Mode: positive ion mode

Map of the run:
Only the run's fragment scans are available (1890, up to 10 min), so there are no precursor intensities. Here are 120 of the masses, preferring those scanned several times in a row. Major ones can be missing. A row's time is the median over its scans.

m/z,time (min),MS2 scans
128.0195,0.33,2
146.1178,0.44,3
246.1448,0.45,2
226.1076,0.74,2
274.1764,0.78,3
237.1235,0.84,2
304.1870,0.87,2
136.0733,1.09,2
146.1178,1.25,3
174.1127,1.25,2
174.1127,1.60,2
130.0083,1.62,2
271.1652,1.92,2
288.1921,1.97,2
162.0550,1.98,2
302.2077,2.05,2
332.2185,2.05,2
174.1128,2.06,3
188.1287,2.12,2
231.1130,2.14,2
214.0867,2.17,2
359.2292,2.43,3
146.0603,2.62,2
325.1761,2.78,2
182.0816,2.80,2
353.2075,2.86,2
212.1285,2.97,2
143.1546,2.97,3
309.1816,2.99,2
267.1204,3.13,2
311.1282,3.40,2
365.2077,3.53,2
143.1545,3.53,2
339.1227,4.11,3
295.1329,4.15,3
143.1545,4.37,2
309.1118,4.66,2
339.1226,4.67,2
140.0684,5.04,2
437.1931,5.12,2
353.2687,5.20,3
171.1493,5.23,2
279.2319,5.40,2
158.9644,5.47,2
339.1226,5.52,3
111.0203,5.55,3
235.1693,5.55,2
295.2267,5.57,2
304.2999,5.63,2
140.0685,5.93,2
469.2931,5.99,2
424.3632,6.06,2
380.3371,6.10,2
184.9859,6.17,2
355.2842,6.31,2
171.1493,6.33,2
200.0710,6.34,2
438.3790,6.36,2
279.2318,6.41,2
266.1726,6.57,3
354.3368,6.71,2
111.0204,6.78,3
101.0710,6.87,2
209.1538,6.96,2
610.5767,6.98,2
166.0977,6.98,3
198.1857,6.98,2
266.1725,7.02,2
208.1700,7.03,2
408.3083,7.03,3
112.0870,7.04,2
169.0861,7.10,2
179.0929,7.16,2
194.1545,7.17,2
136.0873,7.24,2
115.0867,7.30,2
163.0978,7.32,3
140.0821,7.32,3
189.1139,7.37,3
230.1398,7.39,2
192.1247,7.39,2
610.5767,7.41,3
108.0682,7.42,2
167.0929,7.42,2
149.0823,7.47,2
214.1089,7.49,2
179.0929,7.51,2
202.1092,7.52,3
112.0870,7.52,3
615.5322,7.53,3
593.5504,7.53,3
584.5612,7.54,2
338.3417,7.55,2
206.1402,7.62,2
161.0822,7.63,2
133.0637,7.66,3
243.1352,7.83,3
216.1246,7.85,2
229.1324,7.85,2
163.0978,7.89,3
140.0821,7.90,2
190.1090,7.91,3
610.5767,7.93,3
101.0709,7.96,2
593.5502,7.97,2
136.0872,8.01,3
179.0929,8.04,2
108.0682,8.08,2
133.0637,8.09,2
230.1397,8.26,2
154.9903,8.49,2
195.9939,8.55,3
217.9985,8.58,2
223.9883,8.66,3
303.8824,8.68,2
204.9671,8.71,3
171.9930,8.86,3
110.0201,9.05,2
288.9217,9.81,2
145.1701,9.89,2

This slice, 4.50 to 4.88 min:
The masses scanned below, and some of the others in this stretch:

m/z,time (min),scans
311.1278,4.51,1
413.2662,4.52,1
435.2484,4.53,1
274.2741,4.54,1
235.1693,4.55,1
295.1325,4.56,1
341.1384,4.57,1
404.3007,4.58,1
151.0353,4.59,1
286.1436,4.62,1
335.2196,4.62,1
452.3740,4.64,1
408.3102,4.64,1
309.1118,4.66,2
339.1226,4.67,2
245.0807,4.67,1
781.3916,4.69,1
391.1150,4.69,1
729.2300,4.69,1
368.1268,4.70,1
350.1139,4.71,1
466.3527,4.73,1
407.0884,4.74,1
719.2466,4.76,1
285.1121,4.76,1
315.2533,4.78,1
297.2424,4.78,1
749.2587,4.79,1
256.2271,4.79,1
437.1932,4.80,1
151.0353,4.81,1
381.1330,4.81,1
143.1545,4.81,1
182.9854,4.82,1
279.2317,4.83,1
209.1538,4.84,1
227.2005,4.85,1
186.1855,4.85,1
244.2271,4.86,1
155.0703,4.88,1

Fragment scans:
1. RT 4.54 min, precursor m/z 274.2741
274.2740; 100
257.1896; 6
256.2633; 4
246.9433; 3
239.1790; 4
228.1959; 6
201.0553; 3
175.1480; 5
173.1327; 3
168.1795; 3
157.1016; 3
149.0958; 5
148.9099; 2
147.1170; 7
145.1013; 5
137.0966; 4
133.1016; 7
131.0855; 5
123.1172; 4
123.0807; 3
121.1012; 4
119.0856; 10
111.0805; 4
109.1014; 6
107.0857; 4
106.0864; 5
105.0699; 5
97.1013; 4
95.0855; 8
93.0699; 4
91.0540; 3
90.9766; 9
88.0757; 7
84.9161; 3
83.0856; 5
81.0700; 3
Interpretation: Ion formula C16H36NO2+; adduct and structure open.

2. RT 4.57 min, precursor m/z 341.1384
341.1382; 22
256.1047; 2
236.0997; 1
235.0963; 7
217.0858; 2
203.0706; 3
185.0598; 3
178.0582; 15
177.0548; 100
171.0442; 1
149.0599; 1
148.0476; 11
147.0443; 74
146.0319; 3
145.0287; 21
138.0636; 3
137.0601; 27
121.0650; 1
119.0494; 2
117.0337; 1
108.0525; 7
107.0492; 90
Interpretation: [M+H]+ of C20H20O5; best candidate, uncertain: COc1cc(C=CC(=O)CC(=O)CCc2ccc(O)cc2)ccc1O. Class: Diarylheptanoids.
Chance of each structure for C20H20O5 [M+H]+: COc1cc(C=CC(=O)CC(=O)CCc2ccc(O)cc2)ccc1O (54%); other (46%)
Annotated peaks: m/z 107.0492 C7H7O+; m/z 137.0601 C8H9O2+; m/z 145.0287 C9H5O2+ (loss of C11H16O3); m/z 147.0443 C9H7O2+ (loss of C11H14O3); m/z 177.0548 C10H9O3+ (loss of C10H12O2); m/z 235.0963 C13H15O4+ (loss of C7H6O); m/z 341.1382 precursor

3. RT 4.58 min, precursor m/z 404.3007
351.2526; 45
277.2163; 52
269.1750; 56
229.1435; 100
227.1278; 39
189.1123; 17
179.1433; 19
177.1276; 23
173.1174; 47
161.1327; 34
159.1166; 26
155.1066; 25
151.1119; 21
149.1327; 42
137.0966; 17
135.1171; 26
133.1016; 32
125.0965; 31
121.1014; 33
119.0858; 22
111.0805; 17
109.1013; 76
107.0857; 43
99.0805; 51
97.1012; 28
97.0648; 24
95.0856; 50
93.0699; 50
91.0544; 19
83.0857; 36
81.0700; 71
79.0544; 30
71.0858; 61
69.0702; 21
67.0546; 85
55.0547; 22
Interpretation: Likely formula C21H38O6 ([M+NH4]+, ion C21H42NO6+).
Annotated peaks: m/z 55.0547 C4H7+; m/z 67.0546 C5H7+; m/z 69.0702 C5H9+; m/z 71.0858 C5H11+; m/z 79.0544 C6H7+; m/z 81.0700 C6H9+; m/z 83.0857 C6H11+; m/z 91.0544 C7H7+; m/z 93.0699 C7H9+; m/z 95.0856 C7H11+; m/z 97.0648 C6H9O+; m/z 97.1012 C7H13+; m/z 99.0805 C6H11O+; m/z 107.0857 C8H11+; m/z 109.1013 C8H13+; m/z 111.0805 C7H11O+; m/z 119.0858 C9H11+; m/z 121.1014 C9H13+; m/z 125.0965 C8H13O+; m/z 133.1016 C10H13+; m/z 135.1171 C10H15+; m/z 137.0966 C9H13O+; m/z 149.1327 C11H17+; m/z 151.1119 C10H15O+; m/z 155.1066 C9H15O2+; m/z 159.1166 C12H15+; m/z 161.1327 C12H17+; m/z 173.1174 C9H17O3+; m/z 177.1276 C12H17O+; m/z 179.1433 C12H19O+; m/z 189.1123 C9H17O4+; m/z 229.1435 C12H21O4+ (loss of C9H21NO2); m/z 277.2163 C18H29O2+; m/z 351.2526 C21H35O4+ (loss of 2 H2O + NH3)

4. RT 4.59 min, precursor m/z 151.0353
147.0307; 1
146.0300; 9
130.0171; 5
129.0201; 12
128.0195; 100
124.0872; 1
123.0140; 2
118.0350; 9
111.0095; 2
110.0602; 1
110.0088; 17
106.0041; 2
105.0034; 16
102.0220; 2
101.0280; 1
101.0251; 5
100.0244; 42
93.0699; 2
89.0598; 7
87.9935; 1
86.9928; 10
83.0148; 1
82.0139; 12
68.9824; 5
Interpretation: Reads as magnesium adduct ion (MgC5H7N2O2+).

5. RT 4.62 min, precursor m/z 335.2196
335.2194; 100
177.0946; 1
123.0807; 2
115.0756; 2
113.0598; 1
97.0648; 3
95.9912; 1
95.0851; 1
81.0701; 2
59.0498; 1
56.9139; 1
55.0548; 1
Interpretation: Ion formula probably C18H32NaO4+. A better scan would help confirm this.
Annotated peaks: m/z 55.0548 C4H7+; m/z 59.0498 C3H7O+; m/z 81.0701 C6H9+; m/z 95.0851 C7H11+; m/z 97.0648 C6H9O+; m/z 113.0598 C6H9O2+; m/z 115.0756 C6H11O2+; m/z 123.0807 C8H11O+; m/z 335.2194 precursor

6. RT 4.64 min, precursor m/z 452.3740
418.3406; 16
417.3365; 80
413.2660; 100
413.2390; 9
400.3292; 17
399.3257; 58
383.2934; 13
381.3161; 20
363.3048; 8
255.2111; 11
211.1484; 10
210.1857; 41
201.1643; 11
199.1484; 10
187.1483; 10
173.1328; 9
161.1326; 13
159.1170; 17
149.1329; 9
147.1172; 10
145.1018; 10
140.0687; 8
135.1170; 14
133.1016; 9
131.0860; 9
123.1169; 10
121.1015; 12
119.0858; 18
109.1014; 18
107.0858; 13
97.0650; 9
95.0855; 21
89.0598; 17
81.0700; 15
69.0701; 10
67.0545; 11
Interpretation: Ion formula probably C27H50NO4+.
Annotated peaks: m/z 67.0545 C5H7+; m/z 69.0701 C5H9+; m/z 81.0700 C6H9+; m/z 95.0855 C7H11+; m/z 97.0650 C6H9O+; m/z 107.0858 C8H11+; m/z 109.1014 C8H13+; m/z 119.0858 C9H11+; m/z 121.1015 C9H13+; m/z 123.1169 C9H15+; m/z 131.0860 C10H11+; m/z 133.1016 C10H13+; m/z 135.1170 C10H15+; m/z 145.1018 C11H13+; m/z 147.1172 C11H15+; m/z 149.1329 C11H17+; m/z 159.1170 C12H15+; m/z 161.1326 C12H17+; m/z 173.1328 C13H17+; m/z 187.1483 C14H19+; m/z 199.1484 C15H19+; m/z 201.1643 C15H21+; m/z 210.1857 C13H24NO+; m/z 211.1484 C16H19+; m/z 363.3048 C27H39+; m/z 381.3161 C27H41O+; m/z 399.3257 C27H43O2+ (loss of 2 H2O + NH3); m/z 417.3365 C27H45O3+ (loss of H2O + NH3)

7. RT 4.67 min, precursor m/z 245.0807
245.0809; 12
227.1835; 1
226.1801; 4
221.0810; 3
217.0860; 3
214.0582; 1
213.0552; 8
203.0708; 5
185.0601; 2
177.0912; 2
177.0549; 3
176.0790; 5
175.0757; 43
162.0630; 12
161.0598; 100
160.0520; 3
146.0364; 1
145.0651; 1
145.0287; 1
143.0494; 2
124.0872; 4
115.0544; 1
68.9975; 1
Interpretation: Ion formula C14H13O4+; adduct and structure open.
Chance of each structure: COc1cc(C=CC2CC(O)=CC(=O)O2)ccc1O as [M+H-H2O]+ (9%); COc1ccc(C=Cc2cc(=O)cc(O)o2)cc1 as [M+H]+ (in silico) (4%); other (87%)
Annotated peaks: m/z 161.0598 C10H9O2+ (loss of C4H4O2); m/z 175.0757 C11H11O2+ (loss of C3H2O2); m/z 203.0708 C12H11O3+ (loss of C2H2O); m/z 213.0552 C13H9O3+ (loss of CH4O); m/z 245.0809 precursor

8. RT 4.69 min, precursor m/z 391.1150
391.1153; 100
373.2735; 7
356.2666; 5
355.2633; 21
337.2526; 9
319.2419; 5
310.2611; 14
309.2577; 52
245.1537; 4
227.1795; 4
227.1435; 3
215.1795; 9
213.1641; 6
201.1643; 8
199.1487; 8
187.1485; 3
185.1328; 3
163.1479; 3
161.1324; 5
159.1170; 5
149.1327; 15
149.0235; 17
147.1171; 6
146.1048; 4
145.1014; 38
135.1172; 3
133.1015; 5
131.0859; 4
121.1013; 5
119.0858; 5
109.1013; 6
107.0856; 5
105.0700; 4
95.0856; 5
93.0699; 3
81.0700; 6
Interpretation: Ion formula probably C21H20NaO6+.

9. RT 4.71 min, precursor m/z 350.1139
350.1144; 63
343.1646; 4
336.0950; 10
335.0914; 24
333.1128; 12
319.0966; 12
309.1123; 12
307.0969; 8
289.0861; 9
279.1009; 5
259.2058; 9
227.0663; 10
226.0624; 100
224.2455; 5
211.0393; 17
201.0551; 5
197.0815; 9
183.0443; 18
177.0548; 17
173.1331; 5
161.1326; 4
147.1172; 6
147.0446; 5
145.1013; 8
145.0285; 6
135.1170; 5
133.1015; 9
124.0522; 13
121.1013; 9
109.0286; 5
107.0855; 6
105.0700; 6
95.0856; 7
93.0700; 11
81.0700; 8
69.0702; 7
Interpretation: Ion formula probably C19H16N3O4+.
Chance of each structure for C19H15N3O4 [M+H]+: COc1cc(C2C3=C(COC3=O)Nc3ccc4cn[nH]c4c32)ccc1O (8%); COc1ccc(C2C3=C(COC3=O)Nc3ccc4cn[nH]c4c32)cc1O (7%); other (85%)
Annotated peaks: m/z 69.0702 C5H9+; m/z 81.0700 C6H9+; m/z 93.0700 C7H9+; m/z 105.0700 C8H9+; m/z 109.0286 C6H5O2+; m/z 124.0522 C7H8O2+•; m/z 145.0285 C9H5O2+; m/z 147.0446 C9H7O2+; m/z 177.0548 C10H9O3+ (loss of C9H7N3O); m/z 183.0443 C12H7O2+ (loss of C7H9N3O2); m/z 201.0551 C12H9O3+ (loss of C7H7N3O); m/z 211.0393 C13H7O3+ (loss of C6H9N3O); m/z 335.0914 C18H13N3O4+•; m/z 350.1144 precursor

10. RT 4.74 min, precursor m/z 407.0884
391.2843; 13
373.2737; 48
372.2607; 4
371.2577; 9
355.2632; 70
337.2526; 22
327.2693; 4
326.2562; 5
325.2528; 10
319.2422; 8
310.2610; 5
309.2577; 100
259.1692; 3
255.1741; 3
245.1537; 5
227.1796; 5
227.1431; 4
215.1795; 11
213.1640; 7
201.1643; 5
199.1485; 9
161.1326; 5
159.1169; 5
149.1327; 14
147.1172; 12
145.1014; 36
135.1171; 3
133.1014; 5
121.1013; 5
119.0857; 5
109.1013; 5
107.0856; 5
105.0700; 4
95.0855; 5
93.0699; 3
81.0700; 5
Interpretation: Fragments with one fitting formula: 149.1327 C11H17+, 147.1172 C11H15+, 145.1014 C11H13+, 95.0855 C7H11+. No confident formula. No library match.

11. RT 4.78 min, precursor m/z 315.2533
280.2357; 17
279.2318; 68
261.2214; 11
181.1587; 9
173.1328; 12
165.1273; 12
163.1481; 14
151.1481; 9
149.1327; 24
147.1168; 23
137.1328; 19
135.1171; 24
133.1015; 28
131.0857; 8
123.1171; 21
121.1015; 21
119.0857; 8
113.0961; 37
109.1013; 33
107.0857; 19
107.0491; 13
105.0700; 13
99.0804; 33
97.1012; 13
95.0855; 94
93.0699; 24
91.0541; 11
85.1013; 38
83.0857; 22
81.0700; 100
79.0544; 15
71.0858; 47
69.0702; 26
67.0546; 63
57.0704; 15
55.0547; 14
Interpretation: Likely formula C18H34O4 ([M+H]+, ion C18H35O4+).
Annotated peaks: m/z 55.0547 C4H7+; m/z 57.0704 C4H9+; m/z 67.0546 C5H7+; m/z 69.0702 C5H9+; m/z 71.0858 C5H11+; m/z 79.0544 C6H7+; m/z 81.0700 C6H9+; m/z 83.0857 C6H11+; m/z 85.1013 C6H13+; m/z 91.0541 C7H7+; m/z 93.0699 C7H9+; m/z 95.0855 C7H11+; m/z 97.1012 C7H13+; m/z 99.0804 C6H11O+; m/z 105.0700 C8H9+; m/z 107.0491 C7H7O+; m/z 107.0857 C8H11+; m/z 109.1013 C8H13+; m/z 113.0961 C7H13O+; m/z 119.0857 C9H11+; m/z 121.1015 C9H13+; m/z 123.1171 C9H15+ (loss of C9H20O4); m/z 131.0857 C10H11+; m/z 133.1015 C10H13+; m/z 135.1171 C10H15+; m/z 137.1328 C10H17+ (loss of C8H18O4); m/z 147.1168 C11H15+; m/z 149.1327 C11H17+; m/z 151.1481 C11H19+ (loss of C7H16O4); m/z 163.1481 C12H19+; m/z 165.1273 C11H17O+; m/z 173.1328 C13H17+; m/z 181.1587 C12H21O+ (loss of C6H14O3); m/z 261.2214 C18H29O+ (loss of 3 H2O); m/z 279.2318 C18H31O2+ (loss of 2 H2O)

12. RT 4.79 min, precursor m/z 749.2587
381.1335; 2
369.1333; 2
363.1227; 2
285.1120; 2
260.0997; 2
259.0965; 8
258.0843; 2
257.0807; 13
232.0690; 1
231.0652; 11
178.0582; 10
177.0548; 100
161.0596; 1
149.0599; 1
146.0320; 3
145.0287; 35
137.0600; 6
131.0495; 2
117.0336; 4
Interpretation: Ion formula probably C43H41O12+.
Annotated peaks: m/z 137.0600 C8H9O2+; m/z 145.0287 C9H5O2+; m/z 177.0548 C10H9O3+; m/z 231.0652 C13H11O4+; m/z 257.0807 C15H13O4+; m/z 259.0965 C15H15O4+

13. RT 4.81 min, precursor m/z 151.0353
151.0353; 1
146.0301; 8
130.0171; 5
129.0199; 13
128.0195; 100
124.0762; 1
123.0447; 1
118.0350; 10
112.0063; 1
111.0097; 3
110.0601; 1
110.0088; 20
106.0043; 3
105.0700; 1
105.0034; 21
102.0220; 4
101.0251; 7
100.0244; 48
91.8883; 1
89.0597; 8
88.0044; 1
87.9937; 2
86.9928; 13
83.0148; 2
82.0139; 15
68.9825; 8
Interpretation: Reads as magnesium adduct ion (MgC5H7N2O2+).

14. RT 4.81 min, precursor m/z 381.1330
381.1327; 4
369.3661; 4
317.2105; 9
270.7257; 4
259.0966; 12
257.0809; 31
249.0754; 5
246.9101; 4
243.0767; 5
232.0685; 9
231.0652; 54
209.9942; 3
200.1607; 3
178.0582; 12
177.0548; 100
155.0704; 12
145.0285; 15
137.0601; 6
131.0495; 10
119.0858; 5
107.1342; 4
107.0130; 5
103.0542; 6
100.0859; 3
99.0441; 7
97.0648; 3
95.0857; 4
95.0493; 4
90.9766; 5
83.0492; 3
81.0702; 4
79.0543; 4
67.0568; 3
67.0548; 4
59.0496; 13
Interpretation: Likely formula C22H20O6 ([M+H]+, ion C22H21O6+).
Annotated peaks: m/z 59.0496 C3H7O+; m/z 95.0493 C6H7O+; m/z 95.0857 C7H11+; m/z 99.0441 C5H7O2+; m/z 103.0542 C8H7+; m/z 119.0858 C9H11+; m/z 131.0495 C9H7O+; m/z 137.0601 C8H9O2+; m/z 145.0285 C9H5O2+; m/z 155.0704 C8H11O3+; m/z 177.0548 C10H9O3+; m/z 231.0652 C13H11O4+ (loss of C9H10O2); m/z 249.0754 C13H13O5+ (loss of C9H8O); m/z 257.0809 C15H13O4+ (loss of C7H8O2); m/z 259.0966 C15H15O4+ (loss of C7H6O2); m/z 381.1327 precursor

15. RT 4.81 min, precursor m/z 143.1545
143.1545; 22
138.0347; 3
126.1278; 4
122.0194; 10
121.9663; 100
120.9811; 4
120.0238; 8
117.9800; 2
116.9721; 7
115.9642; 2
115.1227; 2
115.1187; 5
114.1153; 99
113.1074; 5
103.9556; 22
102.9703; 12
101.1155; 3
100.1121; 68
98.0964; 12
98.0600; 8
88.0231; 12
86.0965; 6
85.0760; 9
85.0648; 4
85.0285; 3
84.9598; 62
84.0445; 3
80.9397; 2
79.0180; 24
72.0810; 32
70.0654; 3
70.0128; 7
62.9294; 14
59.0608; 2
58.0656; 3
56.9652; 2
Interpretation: Likely formula C8H18N2 ([M+H]+, ion C8H19N2+). Much of the strong signal is not assigned to this ion.

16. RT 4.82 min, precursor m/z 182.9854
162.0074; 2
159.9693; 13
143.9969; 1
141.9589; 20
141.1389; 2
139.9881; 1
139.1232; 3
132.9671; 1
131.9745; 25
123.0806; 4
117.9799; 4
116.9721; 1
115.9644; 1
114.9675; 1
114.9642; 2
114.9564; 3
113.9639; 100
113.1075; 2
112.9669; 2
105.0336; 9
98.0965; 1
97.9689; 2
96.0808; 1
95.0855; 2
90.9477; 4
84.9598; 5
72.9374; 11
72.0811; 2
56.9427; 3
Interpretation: Likely inorganic or metal-containing ion.

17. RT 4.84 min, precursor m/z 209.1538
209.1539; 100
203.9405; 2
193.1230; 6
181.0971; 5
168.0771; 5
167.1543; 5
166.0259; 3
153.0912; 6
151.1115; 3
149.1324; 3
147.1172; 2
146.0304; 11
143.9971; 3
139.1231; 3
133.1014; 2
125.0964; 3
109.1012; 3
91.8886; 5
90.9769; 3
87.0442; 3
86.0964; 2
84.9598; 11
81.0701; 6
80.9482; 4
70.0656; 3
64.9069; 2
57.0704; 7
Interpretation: Precursor loses C4H8 to 153.0912, C2H4O2 to 149.1324. Fragments with one fitting formula: 167.1543 C10H19N2+, 153.0912 C9H13O2+, 151.1115 C10H15O+, 149.1324 C11H17+, 147.1172 C11H15+, 139.1231 C8H15N2+, 133.1014 C10H13+, 125.0964 C8H13O+, 109.1012 C8H13+, 87.0442 C4H7O2+, 86.0964 C5H12N+, 81.0701 C6H9+, 57.0704 C4H9+. No confident formula. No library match.

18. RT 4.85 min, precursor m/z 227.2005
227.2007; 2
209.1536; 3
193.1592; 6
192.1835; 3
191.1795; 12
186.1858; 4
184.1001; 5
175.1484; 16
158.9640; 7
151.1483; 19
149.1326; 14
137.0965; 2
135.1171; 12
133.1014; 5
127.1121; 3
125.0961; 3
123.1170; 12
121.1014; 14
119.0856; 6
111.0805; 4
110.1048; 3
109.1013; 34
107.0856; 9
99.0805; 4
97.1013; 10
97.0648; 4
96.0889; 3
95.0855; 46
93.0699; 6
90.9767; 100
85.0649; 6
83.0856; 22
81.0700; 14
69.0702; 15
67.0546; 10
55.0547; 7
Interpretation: Likely formula C14H26O2 ([M+H]+, ion C14H27O2+).
Annotated peaks: m/z 55.0547 C4H7+ (loss of C10H20O2); m/z 67.0546 C5H7+ (loss of C9H20O2); m/z 69.0702 C5H9+ (loss of C9H18O2); m/z 81.0700 C6H9+ (loss of C8H18O2); m/z 83.0856 C6H11+ (loss of C8H16O2); m/z 85.0649 C5H9O+ (loss of C9H18O); m/z 93.0699 C7H9+; m/z 95.0855 C7H11+ (loss of C7H16O2); m/z 97.0648 C6H9O+ (loss of C8H18O); m/z 97.1013 C7H13+ (loss of C7H14O2); m/z 99.0805 C6H11O+ (loss of C8H16O); m/z 107.0856 C8H11+; m/z 109.1013 C8H13+ (loss of C6H14O2); m/z 119.0856 C9H11+; m/z 121.1014 C9H13+; m/z 123.1170 C9H15+ (loss of C5H12O2); m/z 149.1326 C11H17+; m/z 151.1483 C11H19+ (loss of C3H8O2); m/z 175.1484 C13H19+; m/z 191.1795 C14H23+ (loss of 2 H2O); m/z 193.1592 C13H21O+; m/z 227.2007 precursor

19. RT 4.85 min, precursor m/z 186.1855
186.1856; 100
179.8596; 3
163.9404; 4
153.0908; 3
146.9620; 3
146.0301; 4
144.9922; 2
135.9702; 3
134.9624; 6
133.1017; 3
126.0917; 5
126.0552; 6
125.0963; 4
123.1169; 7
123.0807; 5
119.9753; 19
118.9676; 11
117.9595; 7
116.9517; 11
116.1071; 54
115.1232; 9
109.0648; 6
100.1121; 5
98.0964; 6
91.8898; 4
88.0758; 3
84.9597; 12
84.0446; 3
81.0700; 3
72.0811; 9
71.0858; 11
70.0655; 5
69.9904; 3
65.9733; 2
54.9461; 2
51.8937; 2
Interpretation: Likely formula C11H23NO ([M+H]+, ion C11H24NO+).
Annotated peaks: m/z 70.0655 C4H8N+ (loss of C7H16O); m/z 71.0858 C5H11+ (loss of C6H13NO); m/z 72.0811 C4H10N+ (loss of C7H14O); m/z 81.0700 C6H9+; m/z 88.0758 C4H10NO+ (loss of C7H14); m/z 98.0964 C6H12N+ (loss of C5H12O); m/z 100.1121 C6H14N+ (loss of C5H10O); m/z 116.1071 C6H14NO+ (loss of C5H10); m/z 123.1169 C9H15+; m/z 186.1856 precursor

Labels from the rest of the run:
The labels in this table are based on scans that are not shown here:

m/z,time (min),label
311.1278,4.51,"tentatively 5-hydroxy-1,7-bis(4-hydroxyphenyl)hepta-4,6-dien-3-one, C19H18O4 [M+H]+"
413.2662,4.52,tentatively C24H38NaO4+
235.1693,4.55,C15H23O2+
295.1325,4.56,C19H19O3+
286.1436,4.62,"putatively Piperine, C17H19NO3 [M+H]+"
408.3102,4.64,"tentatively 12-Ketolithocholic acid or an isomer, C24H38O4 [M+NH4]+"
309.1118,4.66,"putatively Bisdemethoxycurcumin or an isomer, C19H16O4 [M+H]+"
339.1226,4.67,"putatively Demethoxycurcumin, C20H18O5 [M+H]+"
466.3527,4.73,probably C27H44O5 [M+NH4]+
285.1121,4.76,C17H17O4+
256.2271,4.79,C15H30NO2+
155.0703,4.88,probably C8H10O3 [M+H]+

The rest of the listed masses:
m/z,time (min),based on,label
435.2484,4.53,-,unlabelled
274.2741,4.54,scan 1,probably C16H36NO2+
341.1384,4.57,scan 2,"tentatively COc1cc(C=CC(=O)CC(=O)CCc2ccc(O)cc2)ccc1O, C20H20O5 [M+H]+"
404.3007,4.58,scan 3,probably C21H38O6 [M+NH4]+
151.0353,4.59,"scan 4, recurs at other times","probably a magnesium adduct ion (perhaps background, or a peak's tail)"
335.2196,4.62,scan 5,tentatively C18H32NaO4+
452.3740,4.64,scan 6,tentatively C27H50NO4+
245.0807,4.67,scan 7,C14H13O4+
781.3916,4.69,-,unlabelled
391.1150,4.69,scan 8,tentatively C21H20NaO6+
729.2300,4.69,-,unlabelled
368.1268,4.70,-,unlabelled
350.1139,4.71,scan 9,tentatively C19H16N3O4+
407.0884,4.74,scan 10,unlabelled
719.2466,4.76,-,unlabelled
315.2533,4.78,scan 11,probably C18H34O4 [M+H]+
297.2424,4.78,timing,probably [M+H-H2O]+ of the molecule that gives 315.2533 (C18H34O4)
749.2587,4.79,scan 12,tentatively C43H41O12+
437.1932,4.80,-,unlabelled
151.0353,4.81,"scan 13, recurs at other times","probably a magnesium adduct ion (perhaps background, or a peak's tail)"
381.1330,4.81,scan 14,probably C22H20O6 [M+H]+
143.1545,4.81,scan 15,probably C8H18N2 [M+H]+ (the spectrum may be mixed)
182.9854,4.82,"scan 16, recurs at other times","probably an inorganic or metal-containing ion (perhaps background, or a peak's tail)"
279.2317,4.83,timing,probably [M+H-2H2O]+ of the molecule that gives 315.2533 (C18H34O4)
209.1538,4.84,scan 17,unlabelled
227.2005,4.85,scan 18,probably C14H26O2 [M+H]+
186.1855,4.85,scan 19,probably C11H23NO [M+H]+
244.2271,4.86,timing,probably [M+NH4]+ of the molecule that gives 227.2005 (C14H26O2)

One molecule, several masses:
- At 4.78 min, 3 masses probably come from one molecule, C18H34O4: 315.2533 [M+H]+, 297.2424 [M+H-H2O]+ and 279.2317 [M+H-2H2O]+.
- At 4.85 min, 2 masses probably come from one molecule, C14H26O2: 227.2005 [M+H]+ and 244.2271 [M+NH4]+.